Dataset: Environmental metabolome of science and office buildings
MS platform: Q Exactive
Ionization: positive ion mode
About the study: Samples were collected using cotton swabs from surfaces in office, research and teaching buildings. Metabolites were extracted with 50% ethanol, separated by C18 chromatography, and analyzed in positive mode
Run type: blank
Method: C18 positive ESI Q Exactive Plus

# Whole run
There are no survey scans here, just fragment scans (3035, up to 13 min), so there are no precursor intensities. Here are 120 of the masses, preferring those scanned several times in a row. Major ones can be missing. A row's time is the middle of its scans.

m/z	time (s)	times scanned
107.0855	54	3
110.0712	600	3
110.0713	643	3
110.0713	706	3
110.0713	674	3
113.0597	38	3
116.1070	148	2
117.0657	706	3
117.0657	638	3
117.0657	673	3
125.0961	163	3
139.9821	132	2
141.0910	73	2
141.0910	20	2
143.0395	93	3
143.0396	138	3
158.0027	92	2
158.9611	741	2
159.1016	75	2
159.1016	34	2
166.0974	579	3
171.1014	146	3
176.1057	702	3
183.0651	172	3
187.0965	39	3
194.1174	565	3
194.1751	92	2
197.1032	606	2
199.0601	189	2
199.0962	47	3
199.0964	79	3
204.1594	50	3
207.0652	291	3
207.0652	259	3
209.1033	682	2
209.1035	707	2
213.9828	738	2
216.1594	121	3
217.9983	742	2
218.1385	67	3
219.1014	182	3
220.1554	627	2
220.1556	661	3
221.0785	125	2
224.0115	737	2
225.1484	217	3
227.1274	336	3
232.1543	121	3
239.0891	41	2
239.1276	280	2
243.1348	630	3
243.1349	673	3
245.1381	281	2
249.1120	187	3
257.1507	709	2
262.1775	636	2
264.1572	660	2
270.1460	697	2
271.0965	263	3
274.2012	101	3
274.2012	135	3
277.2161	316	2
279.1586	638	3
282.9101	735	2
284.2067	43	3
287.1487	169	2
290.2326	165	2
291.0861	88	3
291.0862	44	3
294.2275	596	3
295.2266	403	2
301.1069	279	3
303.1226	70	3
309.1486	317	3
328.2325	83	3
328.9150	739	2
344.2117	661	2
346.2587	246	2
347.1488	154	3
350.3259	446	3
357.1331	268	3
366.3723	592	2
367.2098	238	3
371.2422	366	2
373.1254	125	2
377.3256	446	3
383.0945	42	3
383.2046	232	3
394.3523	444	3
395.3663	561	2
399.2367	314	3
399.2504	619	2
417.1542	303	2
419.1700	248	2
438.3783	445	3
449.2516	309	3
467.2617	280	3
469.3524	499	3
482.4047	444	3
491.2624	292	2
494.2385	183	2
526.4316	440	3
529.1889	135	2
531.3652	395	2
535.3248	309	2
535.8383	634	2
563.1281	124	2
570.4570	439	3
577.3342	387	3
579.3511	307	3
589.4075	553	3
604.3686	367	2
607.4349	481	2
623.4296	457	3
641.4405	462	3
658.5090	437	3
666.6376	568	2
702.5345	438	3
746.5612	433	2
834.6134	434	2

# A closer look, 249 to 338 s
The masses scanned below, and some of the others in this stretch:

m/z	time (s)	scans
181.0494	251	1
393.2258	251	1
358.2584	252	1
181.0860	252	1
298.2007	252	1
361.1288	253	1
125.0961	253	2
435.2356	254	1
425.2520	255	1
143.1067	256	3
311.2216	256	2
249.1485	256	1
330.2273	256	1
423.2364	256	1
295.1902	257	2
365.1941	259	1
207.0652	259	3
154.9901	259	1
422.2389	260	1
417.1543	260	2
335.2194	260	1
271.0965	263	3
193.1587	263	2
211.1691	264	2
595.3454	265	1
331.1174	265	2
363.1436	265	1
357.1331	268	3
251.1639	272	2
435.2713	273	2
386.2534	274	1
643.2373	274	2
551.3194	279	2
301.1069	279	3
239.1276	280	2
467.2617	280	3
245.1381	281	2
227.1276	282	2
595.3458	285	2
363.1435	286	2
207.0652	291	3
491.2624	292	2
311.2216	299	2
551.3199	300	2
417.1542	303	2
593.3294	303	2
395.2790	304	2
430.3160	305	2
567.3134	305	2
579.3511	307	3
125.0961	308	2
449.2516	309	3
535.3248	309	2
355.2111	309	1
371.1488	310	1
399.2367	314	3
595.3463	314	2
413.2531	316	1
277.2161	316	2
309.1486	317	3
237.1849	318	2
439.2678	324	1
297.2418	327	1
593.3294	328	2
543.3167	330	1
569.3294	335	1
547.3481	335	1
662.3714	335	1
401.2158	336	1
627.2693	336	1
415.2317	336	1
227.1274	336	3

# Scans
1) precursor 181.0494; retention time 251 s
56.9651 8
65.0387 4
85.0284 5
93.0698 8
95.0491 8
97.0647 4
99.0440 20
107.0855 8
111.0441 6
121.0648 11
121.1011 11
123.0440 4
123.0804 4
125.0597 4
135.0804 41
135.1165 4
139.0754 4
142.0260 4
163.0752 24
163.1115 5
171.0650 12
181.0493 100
Ion formula C9H9O4+; adduct and structure open.

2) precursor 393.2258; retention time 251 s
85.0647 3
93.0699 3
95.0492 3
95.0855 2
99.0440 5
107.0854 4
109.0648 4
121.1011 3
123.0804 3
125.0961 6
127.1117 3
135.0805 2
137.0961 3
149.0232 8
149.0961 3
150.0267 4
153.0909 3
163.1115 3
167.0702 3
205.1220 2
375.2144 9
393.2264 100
Ion formula probably C22H33O6+. A better scan would help confirm this. (p = 0.70).
Peak formulas, by exact mass: 85.0647 C5H9O+; 93.0699 C7H9+; 95.0492 C6H7O+; 95.0855 C7H11+; 99.0440 C5H7O2+; 107.0854 C8H11+; 109.0648 C7H9O+; 123.0804 C8H11O+; 127.1117 C8H15O+; 135.0805 C9H11O+; 137.0961 C9H13O+; 149.0232 C8H5O3+; 149.0961 C10H13O+; 153.0909 C9H13O2+; 163.1115 C11H15O+; 167.0702 C9H11O3+; 205.1220 C13H17O2+ loss of C9H16O4; 393.2264 C22H33O6+ precursor

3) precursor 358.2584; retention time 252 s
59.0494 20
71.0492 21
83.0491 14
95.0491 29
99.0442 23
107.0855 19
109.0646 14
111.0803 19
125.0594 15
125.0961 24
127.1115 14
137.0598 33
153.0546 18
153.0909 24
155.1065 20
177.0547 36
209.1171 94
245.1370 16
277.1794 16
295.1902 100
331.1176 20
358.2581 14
C19H36NO5+; most likely C19H32O5 as [M+NH4]+. No structure assigned. A better scan would help confirm this. (p = 0.88).
Peak formulas, by exact mass: 59.0494 C3H7O+; 71.0492 C4H7O+; 83.0491 C5H7O+; 95.0491 C6H7O+; 99.0442 C5H7O2+; 107.0855 C8H11+; 109.0646 C7H9O+; 111.0803 C7H11O+; 125.0594 C7H9O2+; 127.1115 C8H15O+; 137.0598 C8H9O2+; 153.0546 C8H9O3+; 153.0909 C9H13O2+; 155.1065 C9H15O2+; 177.0547 C10H9O3+; 277.1794 C17H25O3+; 295.1902 C17H27O4+; 358.2581 C19H36NO5+ precursor

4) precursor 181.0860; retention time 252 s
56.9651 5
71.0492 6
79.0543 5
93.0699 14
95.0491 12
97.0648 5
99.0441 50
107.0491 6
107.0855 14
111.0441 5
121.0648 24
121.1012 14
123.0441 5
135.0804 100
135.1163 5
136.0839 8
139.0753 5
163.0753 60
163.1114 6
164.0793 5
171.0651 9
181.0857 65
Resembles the [M+H]+ spectrum of Phloroglucinol (Oc1cc(O)cc(O)c1, m/z 127.0390); the precursor differs by +C4H6. Formula C10H12O3, [M+H]+. Treat the relationship as a lead only.
Peak formulas, by exact mass: 71.0492 C4H7O+ loss of C6H6O2; 99.0441 C5H7O2+ loss of C5H6O; 107.0855 C8H11+ loss of C2H2O3; 121.0648 C8H9O+ loss of C2H4O2; 123.0441 C7H7O2+ loss of C3H6O; 135.0804 C9H11O+ loss of CH2O2; 163.0753 C10H11O2+ loss of H2O; 181.0857 C10H13O3+ precursor

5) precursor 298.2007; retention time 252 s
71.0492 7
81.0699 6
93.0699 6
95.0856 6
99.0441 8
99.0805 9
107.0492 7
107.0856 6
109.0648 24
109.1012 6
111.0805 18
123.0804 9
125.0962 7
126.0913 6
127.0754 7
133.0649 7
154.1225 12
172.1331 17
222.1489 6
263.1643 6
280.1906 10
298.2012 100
Ion formula C16H28NO4+; adduct and structure open. (p = 0.95).
Peak formulas, by exact mass: 71.0492 C4H7O+; 81.0699 C6H9+; 93.0699 C7H9+; 95.0856 C7H11+; 99.0441 C5H7O2+ loss of C11H21NO2; 99.0805 C6H11O+ loss of C10H17NO3; 107.0492 C7H7O+ loss of C9H21NO3; 107.0856 C8H11+ loss of C8H17NO4; 109.0648 C7H9O+ loss of C9H19NO3; 109.1012 C8H13+ loss of C8H15NO4; 111.0805 C7H11O+ loss of C9H17NO3; 123.0804 C8H11O+ loss of C8H17NO3; 126.0913 C7H12NO+ loss of C9H16O3; 127.0754 C7H11O2+ loss of C9H17NO2; 133.0649 C9H9O+; 154.1225 C9H16NO+ loss of C7H12O3; 172.1331 C9H18NO2+ loss of C7H10O2; 222.1489 C13H20NO2+ loss of C3H8O2; 263.1643 C16H23O3+ loss of H2O + NH3; 280.1906 C16H26NO3+ loss of H2O; 298.2012 C16H28NO4+ precursor

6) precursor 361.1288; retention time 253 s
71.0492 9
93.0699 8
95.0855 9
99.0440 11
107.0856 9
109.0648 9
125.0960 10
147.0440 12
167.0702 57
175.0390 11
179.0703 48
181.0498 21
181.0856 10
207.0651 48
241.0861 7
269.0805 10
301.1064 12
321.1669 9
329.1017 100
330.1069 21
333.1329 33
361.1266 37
C19H21O7+; most likely C19H20O7 as [M+H]+. No structure assigned. (p = 0.76).
Peak formulas, by exact mass: 71.0492 C4H7O+; 93.0699 C7H9+; 95.0855 C7H11+; 99.0440 C5H7O2+; 107.0856 C8H11+; 109.0648 C7H9O+; 147.0440 C9H7O2+; 167.0702 C9H11O3+ loss of C10H10O4; 175.0390 C10H7O3+ loss of C9H14O4; 179.0703 C10H11O3+ loss of C9H10O4; 181.0498 C9H9O4+ loss of C10H12O3; 181.0856 C10H13O3+ loss of C9H8O4; 207.0651 C11H11O4+ loss of C8H10O3; 241.0861 C15H13O3+ loss of C4H8O4; 269.0805 C16H13O4+ loss of C3H8O3; 301.1064 C17H17O5+ loss of C2H4O2; 329.1017 C18H17O6+ loss of CH4O; 333.1329 C18H21O6+ loss of CO; 361.1266 C19H21O7+ precursor

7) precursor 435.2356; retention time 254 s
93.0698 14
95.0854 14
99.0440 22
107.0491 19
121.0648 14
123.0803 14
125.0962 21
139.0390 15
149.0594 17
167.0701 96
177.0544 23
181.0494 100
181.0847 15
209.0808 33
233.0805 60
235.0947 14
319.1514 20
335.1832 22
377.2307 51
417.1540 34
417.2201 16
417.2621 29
Low-mass fragments fit 139.0390 C7H7O3+, 123.0803 C8H11O+, 121.0648 C8H9O+, 107.0491 C7H7O+, 99.0440 C5H7O2+, 95.0854 C7H11+, 93.0698 C7H9+.

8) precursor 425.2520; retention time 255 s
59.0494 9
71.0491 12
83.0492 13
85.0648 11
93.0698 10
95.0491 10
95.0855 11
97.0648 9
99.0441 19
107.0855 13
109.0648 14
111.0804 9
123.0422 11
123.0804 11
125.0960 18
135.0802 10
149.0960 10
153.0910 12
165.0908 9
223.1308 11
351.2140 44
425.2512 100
Low-mass fragments fit 153.0910 C9H13O2+, 149.0960 C10H13O+, 135.0802 C9H11O+, 123.0804 C8H11O+, 111.0804 C7H11O+, 109.0648 C7H9O+, 107.0855 C8H11+, 99.0441 C5H7O2+, 97.0648 C6H9O+, 95.0855 C7H11+, 95.0491 C6H7O+, 93.0698 C7H9+, 85.0648 C5H9O+, 83.0492 C5H7O+, 71.0491 C4H7O+, 59.0494 C3H7O+.

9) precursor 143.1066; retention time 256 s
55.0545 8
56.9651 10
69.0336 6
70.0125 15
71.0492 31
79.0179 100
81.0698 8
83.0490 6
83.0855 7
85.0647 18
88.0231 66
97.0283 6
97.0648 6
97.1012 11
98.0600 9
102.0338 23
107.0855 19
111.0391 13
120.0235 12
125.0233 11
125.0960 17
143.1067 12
C8H15O2+; most likely C8H14O2 as [M+H]+. No structure assigned. Much of the strong signal is not assigned to this ion.

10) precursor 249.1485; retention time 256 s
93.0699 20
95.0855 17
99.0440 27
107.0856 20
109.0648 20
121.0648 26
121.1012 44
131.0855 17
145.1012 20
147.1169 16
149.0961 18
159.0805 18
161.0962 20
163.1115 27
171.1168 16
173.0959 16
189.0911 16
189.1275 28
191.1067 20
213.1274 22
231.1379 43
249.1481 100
Ion formula C15H21O3+; adduct and structure open. A better scan would help confirm this. (p = 0.98).
Peak formulas, by exact mass: 93.0699 C7H9+ loss of C8H12O3; 95.0855 C7H11+ loss of C8H10O3; 99.0440 C5H7O2+ loss of C10H14O; 107.0856 C8H11+ loss of C7H10O3; 109.0648 C7H9O+ loss of C8H12O2; 121.0648 C8H9O+ loss of C7H12O2; 131.0855 C10H11+ loss of C5H10O3; 145.1012 C11H13+ loss of C4H8O3; 147.1169 C11H15+ loss of C4H6O3; 149.0961 C10H13O+ loss of C5H8O2; 159.0805 C11H11O+ loss of C4H10O2; 161.0962 C11H13O+ loss of C4H8O2; 163.1115 C11H15O+ loss of C4H6O2; 171.1168 C13H15+ loss of C2H6O3; 173.0959 C12H13O+ loss of C3H8O2; 189.0911 C12H13O2+ loss of C3H8O; 189.1275 C13H17O+ loss of C2H4O2; 191.1067 C12H15O2+ loss of C3H6O; 213.1274 C15H17O+ loss of 2 H2O; 231.1379 C15H19O2+ loss of H2O; 249.1481 C15H21O3+ precursor

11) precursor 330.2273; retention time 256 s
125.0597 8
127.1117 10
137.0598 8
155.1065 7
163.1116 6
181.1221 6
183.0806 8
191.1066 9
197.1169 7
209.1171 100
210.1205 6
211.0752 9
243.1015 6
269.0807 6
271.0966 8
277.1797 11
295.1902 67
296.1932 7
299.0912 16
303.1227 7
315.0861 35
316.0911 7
C17H32NO5+; most likely C17H28O5 as [M+NH4]+. No structure assigned. Much of the strong signal is not assigned to this ion.

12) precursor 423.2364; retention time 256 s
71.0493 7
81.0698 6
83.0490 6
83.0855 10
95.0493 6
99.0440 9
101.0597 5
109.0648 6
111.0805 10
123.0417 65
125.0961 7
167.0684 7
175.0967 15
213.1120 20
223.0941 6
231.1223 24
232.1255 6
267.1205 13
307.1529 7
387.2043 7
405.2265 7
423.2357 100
C21H36NaO7+; most likely C21H36O7 as [M+Na]+. No structure assigned. (p = 0.75).
Peak formulas, by exact mass: 71.0493 C4H7O+; 81.0698 C6H9+; 83.0490 C5H7O+; 83.0855 C6H11+; 95.0493 C6H7O+; 99.0440 C5H7O2+; 101.0597 C5H9O2+; 109.0648 C7H9O+; 111.0805 C7H11O+; 123.0417 C5H8NaO2+; 167.0684 C7H12NaO3+; 175.0967 C8H15O4+; 213.1120 C11H17O4+; 223.0941 C10H16NaO4+; 231.1223 C11H19O5+ loss of C10H17NaO2; 267.1205 C12H20NaO5+ loss of C9H16O2; 423.2357 C21H36NaO7+ precursor

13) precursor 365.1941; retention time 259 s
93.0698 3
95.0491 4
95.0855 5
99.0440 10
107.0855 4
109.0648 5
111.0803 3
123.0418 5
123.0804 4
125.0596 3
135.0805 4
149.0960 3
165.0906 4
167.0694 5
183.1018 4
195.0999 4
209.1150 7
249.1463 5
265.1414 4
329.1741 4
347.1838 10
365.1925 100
Ion formula probably C18H30NaO6+. A better scan would help confirm this. (p = 0.71).
Peak formulas, by exact mass: 93.0698 C7H9+; 95.0491 C6H7O+; 95.0855 C7H11+; 99.0440 C5H7O2+; 107.0855 C8H11+; 109.0648 C7H9O+; 111.0803 C7H11O+; 123.0418 C5H8NaO2+; 123.0804 C8H11O+; 125.0596 C7H9O2+; 135.0805 C9H11O+; 149.0960 C10H13O+; 165.0906 C10H13O2+; 167.0694 C9H11O3+ loss of C9H19NaO3; 183.1018 C10H15O3+ loss of C8H15NaO3; 195.0999 C9H16NaO3+ loss of C9H14O3; 209.1150 C10H18NaO3+ loss of C8H12O3; 249.1463 C13H22NaO3+ loss of C5H8O3; 265.1414 C13H22NaO4+ loss of C5H8O2; 347.1838 C18H28NaO5+ loss of H2O; 365.1925 C18H30NaO6+ precursor

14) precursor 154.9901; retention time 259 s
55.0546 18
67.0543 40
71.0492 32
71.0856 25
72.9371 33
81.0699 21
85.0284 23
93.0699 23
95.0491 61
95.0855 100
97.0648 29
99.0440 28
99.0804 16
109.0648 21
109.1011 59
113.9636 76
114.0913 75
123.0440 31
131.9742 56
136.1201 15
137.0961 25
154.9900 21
Likely iron adduct ion: FeC4H7N2O+. A better scan would help confirm this. (p = 0.91)

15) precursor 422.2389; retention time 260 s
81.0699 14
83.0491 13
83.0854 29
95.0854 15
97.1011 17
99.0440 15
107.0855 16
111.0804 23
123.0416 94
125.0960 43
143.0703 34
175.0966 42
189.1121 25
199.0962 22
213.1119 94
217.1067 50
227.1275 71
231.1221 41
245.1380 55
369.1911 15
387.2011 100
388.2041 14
Ion formula probably C19H36NO9+.
Peak formulas, by exact mass: 81.0699 C6H9+; 83.0491 C5H7O+; 83.0854 C6H11+; 95.0854 C7H11+; 97.1011 C7H13+; 99.0440 C5H7O2+; 107.0855 C8H11+; 111.0804 C7H11O+; 143.0703 C7H11O3+; 175.0966 C8H15O4+; 189.1121 C9H17O4+; 199.0962 C10H15O4+; 213.1119 C11H17O4+; 217.1067 C10H17O5+; 227.1275 C12H19O4+ loss of C7H17NO5; 231.1221 C11H19O5+ loss of C8H17NO4; 245.1380 C12H21O5+ loss of C7H15NO4; 369.1911 C19H29O7+ loss of 2 H2O + NH3; 387.2011 C19H31O8+ loss of H2O + NH3

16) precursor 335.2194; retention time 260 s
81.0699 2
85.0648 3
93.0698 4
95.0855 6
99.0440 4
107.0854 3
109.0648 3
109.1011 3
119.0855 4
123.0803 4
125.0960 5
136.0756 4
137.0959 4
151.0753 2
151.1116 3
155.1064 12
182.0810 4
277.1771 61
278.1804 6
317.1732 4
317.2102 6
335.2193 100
Ion formula probably C18H32NaO4+. This spectrum alone may not be enough to confirm it. (p = 0.70).
Peak formulas, by exact mass: 85.0648 C5H9O+; 93.0698 C7H9+; 95.0855 C7H11+; 99.0440 C5H7O2+; 107.0854 C8H11+; 109.0648 C7H9O+; 109.1011 C8H13+; 119.0855 C9H11+; 123.0803 C8H11O+; 137.0959 C9H13O+ loss of C9H19NaO3; 151.1116 C10H15O+ loss of C8H17NaO3; 155.1064 C9H15O2+ loss of C9H17NaO2; 277.1771 C15H26NaO3+ loss of C3H6O; 335.2193 C18H32NaO4+ precursor

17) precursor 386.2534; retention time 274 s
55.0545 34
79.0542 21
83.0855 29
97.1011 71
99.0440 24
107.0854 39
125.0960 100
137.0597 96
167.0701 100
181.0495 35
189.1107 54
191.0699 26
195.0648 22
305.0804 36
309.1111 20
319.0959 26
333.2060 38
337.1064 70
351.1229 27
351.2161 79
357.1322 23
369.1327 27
Ion formula C20H36NO6+; adduct and structure open. (p = 0.91).
Peak formulas, by exact mass: 55.0545 C4H7+; 79.0542 C6H7+; 83.0855 C6H11+; 97.1011 C7H13+; 99.0440 C5H7O2+; 107.0854 C8H11+; 137.0597 C8H9O2+; 167.0701 C9H11O3+; 181.0495 C9H9O4+; 191.0699 C11H11O3+; 195.0648 C10H11O4+; 333.2060 C20H29O4+ loss of 2 H2O + NH3; 351.2161 C20H31O5+ loss of H2O + NH3

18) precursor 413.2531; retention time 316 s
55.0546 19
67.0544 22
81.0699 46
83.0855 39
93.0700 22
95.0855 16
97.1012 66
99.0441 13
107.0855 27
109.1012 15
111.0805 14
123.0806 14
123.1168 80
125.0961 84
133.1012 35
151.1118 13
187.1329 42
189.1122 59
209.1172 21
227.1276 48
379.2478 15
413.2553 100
Ion formula probably C22H37O7+. (p = 0.64).
Peak formulas, by exact mass: 55.0546 C4H7+; 67.0544 C5H7+; 81.0699 C6H9+; 83.0855 C6H11+; 93.0700 C7H9+; 95.0855 C7H11+; 97.1012 C7H13+; 99.0441 C5H7O2+; 107.0855 C8H11+; 109.1012 C8H13+; 111.0805 C7H11O+; 123.0806 C8H11O+; 123.1168 C9H15+; 133.1012 C10H13+; 151.1118 C10H15O+; 187.1329 C10H19O3+; 189.1122 C9H17O4+; 209.1172 C12H17O3+; 227.1276 C12H19O4+ loss of C10H18O3; 413.2553 C22H37O7+ precursor

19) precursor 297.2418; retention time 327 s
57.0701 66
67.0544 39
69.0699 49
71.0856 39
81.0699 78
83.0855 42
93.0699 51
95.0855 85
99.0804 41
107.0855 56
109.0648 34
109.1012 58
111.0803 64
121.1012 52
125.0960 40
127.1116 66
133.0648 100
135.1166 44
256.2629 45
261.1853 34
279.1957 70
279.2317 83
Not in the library, but it fragments like FA 18:1 offset by +13.9793 = +O -H2. Likely C18H32O3, observed as [M+H]+. The link is tentative.
Peak formulas, by exact mass: 57.0701 C4H9+; 67.0544 C5H7+; 69.0699 C5H9+; 71.0856 C5H11+; 81.0699 C6H9+; 83.0855 C6H11+; 93.0699 C7H9+; 95.0855 C7H11+; 99.0804 C6H11O+ loss of C12H22O2; 107.0855 C8H11+ loss of C10H22O3; 109.0648 C7H9O+ loss of C11H24O2; 109.1012 C8H13+ loss of C10H20O3; 111.0803 C7H11O+ loss of C11H22O2; 127.1116 C8H15O+ loss of C10H18O2; 133.0648 C9H9O+; 135.1166 C10H15+ loss of C8H18O3; 279.2317 C18H31O2+ loss of H2O

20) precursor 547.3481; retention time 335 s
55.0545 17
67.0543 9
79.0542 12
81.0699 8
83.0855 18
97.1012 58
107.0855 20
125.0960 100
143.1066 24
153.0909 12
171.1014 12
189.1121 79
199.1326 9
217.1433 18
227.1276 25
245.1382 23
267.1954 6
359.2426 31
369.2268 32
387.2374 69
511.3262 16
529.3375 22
C28H51O10+; most likely C28H50O10 as [M+H]+. No structure assigned. (p = 0.85).
Peak formulas, by exact mass: 55.0545 C4H7+; 67.0543 C5H7+; 79.0542 C6H7+; 81.0699 C6H9+; 83.0855 C6H11+; 97.1012 C7H13+; 107.0855 C8H11+; 143.1066 C8H15O2+; 153.0909 C9H13O2+; 171.1014 C9H15O3+; 189.1121 C9H17O4+; 199.1326 C11H19O3+; 217.1433 C11H21O4+; 227.1276 C12H19O4+; 245.1382 C12H21O5+; 267.1954 C16H27O3+; 359.2426 C19H35O6+ loss of C9H16O4; 369.2268 C20H33O6+ loss of C8H18O4; 387.2374 C20H35O7+ loss of C8H16O3; 511.3262 C28H47O8+ loss of 2 H2O; 529.3375 C28H49O9+ loss of H2O

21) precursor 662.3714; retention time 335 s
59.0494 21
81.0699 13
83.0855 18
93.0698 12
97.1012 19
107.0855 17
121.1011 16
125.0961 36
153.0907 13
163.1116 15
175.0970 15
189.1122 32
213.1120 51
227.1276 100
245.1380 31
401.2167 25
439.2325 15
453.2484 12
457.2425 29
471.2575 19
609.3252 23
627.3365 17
Ion formula probably C32H56NO13+. (p = 0.78).
Peak formulas, by exact mass: 59.0494 C3H7O+; 81.0699 C6H9+; 83.0855 C6H11+; 93.0698 C7H9+; 97.1012 C7H13+; 107.0855 C8H11+; 153.0907 C9H13O2+; 163.1116 C11H15O+; 175.0970 C8H15O4+; 189.1122 C9H17O4+; 213.1120 C11H17O4+; 227.1276 C12H19O4+; 245.1380 C12H21O5+; 401.2167 C20H33O8+; 439.2325 C23H35O8+; 453.2484 C24H37O8+; 457.2425 C23H37O9+; 471.2575 C24H39O9+ loss of C8H17NO4; 609.3252 C32H49O11+ loss of 2 H2O + NH3; 627.3365 C32H51O12+ loss of H2O + NH3

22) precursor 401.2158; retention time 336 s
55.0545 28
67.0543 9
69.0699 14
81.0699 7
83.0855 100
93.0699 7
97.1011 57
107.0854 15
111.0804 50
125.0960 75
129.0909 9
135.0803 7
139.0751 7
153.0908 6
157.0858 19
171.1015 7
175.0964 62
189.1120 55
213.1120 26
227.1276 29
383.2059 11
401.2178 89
Ion formula probably C20H33O8+. (p = 0.70).
Peak formulas, by exact mass: 55.0545 C4H7+; 67.0543 C5H7+; 69.0699 C5H9+; 81.0699 C6H9+; 83.0855 C6H11+; 93.0699 C7H9+; 97.1011 C7H13+; 107.0854 C8H11+; 111.0804 C7H11O+; 129.0909 C7H13O2+; 135.0803 C9H11O+; 139.0751 C8H11O2+; 153.0908 C9H13O2+; 157.0858 C8H13O3+; 171.1015 C9H15O3+; 175.0964 C8H15O4+; 189.1120 C9H17O4+; 213.1120 C11H17O4+ loss of C9H16O4; 227.1276 C12H19O4+ loss of C8H14O4; 383.2059 C20H31O7+ loss of H2O; 401.2178 C20H33O8+ precursor

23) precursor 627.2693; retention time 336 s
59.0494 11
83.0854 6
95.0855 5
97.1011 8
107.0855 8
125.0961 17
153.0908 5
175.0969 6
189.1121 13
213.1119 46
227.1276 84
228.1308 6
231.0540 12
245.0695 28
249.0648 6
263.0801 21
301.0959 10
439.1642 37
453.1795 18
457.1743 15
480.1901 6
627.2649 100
Low-mass fragments fit 107.0855 C8H11+, 97.1011 C7H13+, 95.0855 C7H11+, 83.0854 C6H11+, 59.0494 C3H7O+.

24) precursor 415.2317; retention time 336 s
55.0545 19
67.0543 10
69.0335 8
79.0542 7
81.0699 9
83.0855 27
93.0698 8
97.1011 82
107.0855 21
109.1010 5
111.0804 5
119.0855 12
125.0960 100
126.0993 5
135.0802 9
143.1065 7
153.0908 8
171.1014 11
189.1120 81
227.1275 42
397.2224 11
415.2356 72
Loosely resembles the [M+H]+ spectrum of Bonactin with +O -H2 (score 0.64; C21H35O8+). Candidate ion formulas, none certain: C21H35O8+, score 0.83. If C21H35O8+: peaks explained: 397.2224 C21H33O7+, 227.1275 C12H19O4+, 189.1120 C9H17O4+, 171.1014 C9H15O3+, 153.0908 C9H13O2+, 143.1065 C8H15O2+, 135.0802 C9H11O+, 119.0855 C9H11+, 111.0804 C7H11O+, 109.1010 C8H13+, 107.0855 C8H11+, 97.1011 C7H13+, 93.0698 C7H9+, 83.0855 C6H11+, 81.0699 C6H9+, 79.0542 C6H7+, 69.0335 C4H5O+, 67.0543 C5H7+, 55.0545 C4H7+.

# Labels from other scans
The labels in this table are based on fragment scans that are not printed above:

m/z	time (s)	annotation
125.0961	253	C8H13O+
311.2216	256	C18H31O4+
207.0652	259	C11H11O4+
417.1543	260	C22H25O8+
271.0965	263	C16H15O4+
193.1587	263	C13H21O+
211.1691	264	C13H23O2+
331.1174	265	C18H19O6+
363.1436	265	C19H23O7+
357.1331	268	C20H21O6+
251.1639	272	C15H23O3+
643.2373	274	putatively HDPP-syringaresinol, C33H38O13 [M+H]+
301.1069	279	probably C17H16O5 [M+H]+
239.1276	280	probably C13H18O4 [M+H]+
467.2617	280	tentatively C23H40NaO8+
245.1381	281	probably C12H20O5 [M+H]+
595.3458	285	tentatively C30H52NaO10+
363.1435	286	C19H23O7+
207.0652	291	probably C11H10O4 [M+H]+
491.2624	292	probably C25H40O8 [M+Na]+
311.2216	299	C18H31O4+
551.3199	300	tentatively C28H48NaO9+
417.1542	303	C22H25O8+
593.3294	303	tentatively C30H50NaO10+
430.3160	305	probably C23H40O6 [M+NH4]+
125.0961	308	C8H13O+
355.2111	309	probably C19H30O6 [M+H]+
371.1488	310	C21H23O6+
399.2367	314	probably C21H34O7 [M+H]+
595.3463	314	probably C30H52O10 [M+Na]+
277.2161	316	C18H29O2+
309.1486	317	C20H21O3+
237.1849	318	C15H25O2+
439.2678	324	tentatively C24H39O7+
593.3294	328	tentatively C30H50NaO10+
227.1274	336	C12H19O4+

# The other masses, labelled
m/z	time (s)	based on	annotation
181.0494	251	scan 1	probably C9H9O4+
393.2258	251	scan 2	tentatively C22H33O6+
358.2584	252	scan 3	probably C19H32O5 [M+NH4]+
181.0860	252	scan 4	probably C10H12O3 [M+H]+
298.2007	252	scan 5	C16H28NO4+
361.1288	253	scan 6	probably C19H20O7 [M+H]+
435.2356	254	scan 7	not assigned
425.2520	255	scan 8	not assigned
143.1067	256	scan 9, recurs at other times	probably C8H14O2 [M+H]+ (the spectrum may be mixed) (perhaps background, or a peak's tail)
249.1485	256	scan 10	probably C15H21O3+
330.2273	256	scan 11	probably C17H28O5 [M+NH4]+ (the spectrum may be mixed)
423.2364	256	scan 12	probably C21H36O7 [M+Na]+
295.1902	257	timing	probably [M+H-H2O]+ of the molecule that gives 330.2273 (C17H28O5)
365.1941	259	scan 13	tentatively C18H30NaO6+
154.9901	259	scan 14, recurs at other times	probably an iron adduct ion (perhaps background, or a peak's tail)
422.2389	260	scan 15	tentatively C19H36NO9+
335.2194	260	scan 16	tentatively C18H32NaO4+
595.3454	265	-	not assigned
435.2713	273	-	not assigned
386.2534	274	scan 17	C20H36NO6+
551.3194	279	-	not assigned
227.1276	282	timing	probably [M+H-H2O]+ of the molecule that gives 245.1381 (C12H20O5)
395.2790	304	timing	probably [M+H-H2O]+ of the molecule that gives 430.3160 (C23H40O6)
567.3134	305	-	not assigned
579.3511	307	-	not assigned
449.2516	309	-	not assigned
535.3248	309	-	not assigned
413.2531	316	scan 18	tentatively C22H37O7+
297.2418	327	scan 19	probably C18H32O3 [M+H]+
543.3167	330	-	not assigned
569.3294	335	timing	probably [M+Na]+ of the molecule that gives 547.3481 (C28H50O10)
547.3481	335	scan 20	probably C28H50O10 [M+H]+
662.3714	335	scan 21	tentatively C32H56NO13+
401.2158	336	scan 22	tentatively C20H33O8+
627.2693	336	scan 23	not assigned
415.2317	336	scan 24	not assigned

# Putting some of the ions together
- At 256 s, 2 masses probably come from one molecule, C17H28O5: 330.2273 [M+NH4]+ and 295.1902 [M+H-H2O]+.
- At 281 s, 2 masses probably come from one molecule, C12H20O5: 245.1381 [M+H]+ and 227.1276 [M+H-H2O]+.
- At 305 s, 2 masses probably come from one molecule, C23H40O6: 430.3160 [M+NH4]+ and 395.2790 [M+H-H2O]+.
- At 335 s, 2 masses probably come from one molecule, C28H50O10: 547.3481 [M+H]+ and 569.3294 [M+Na]+.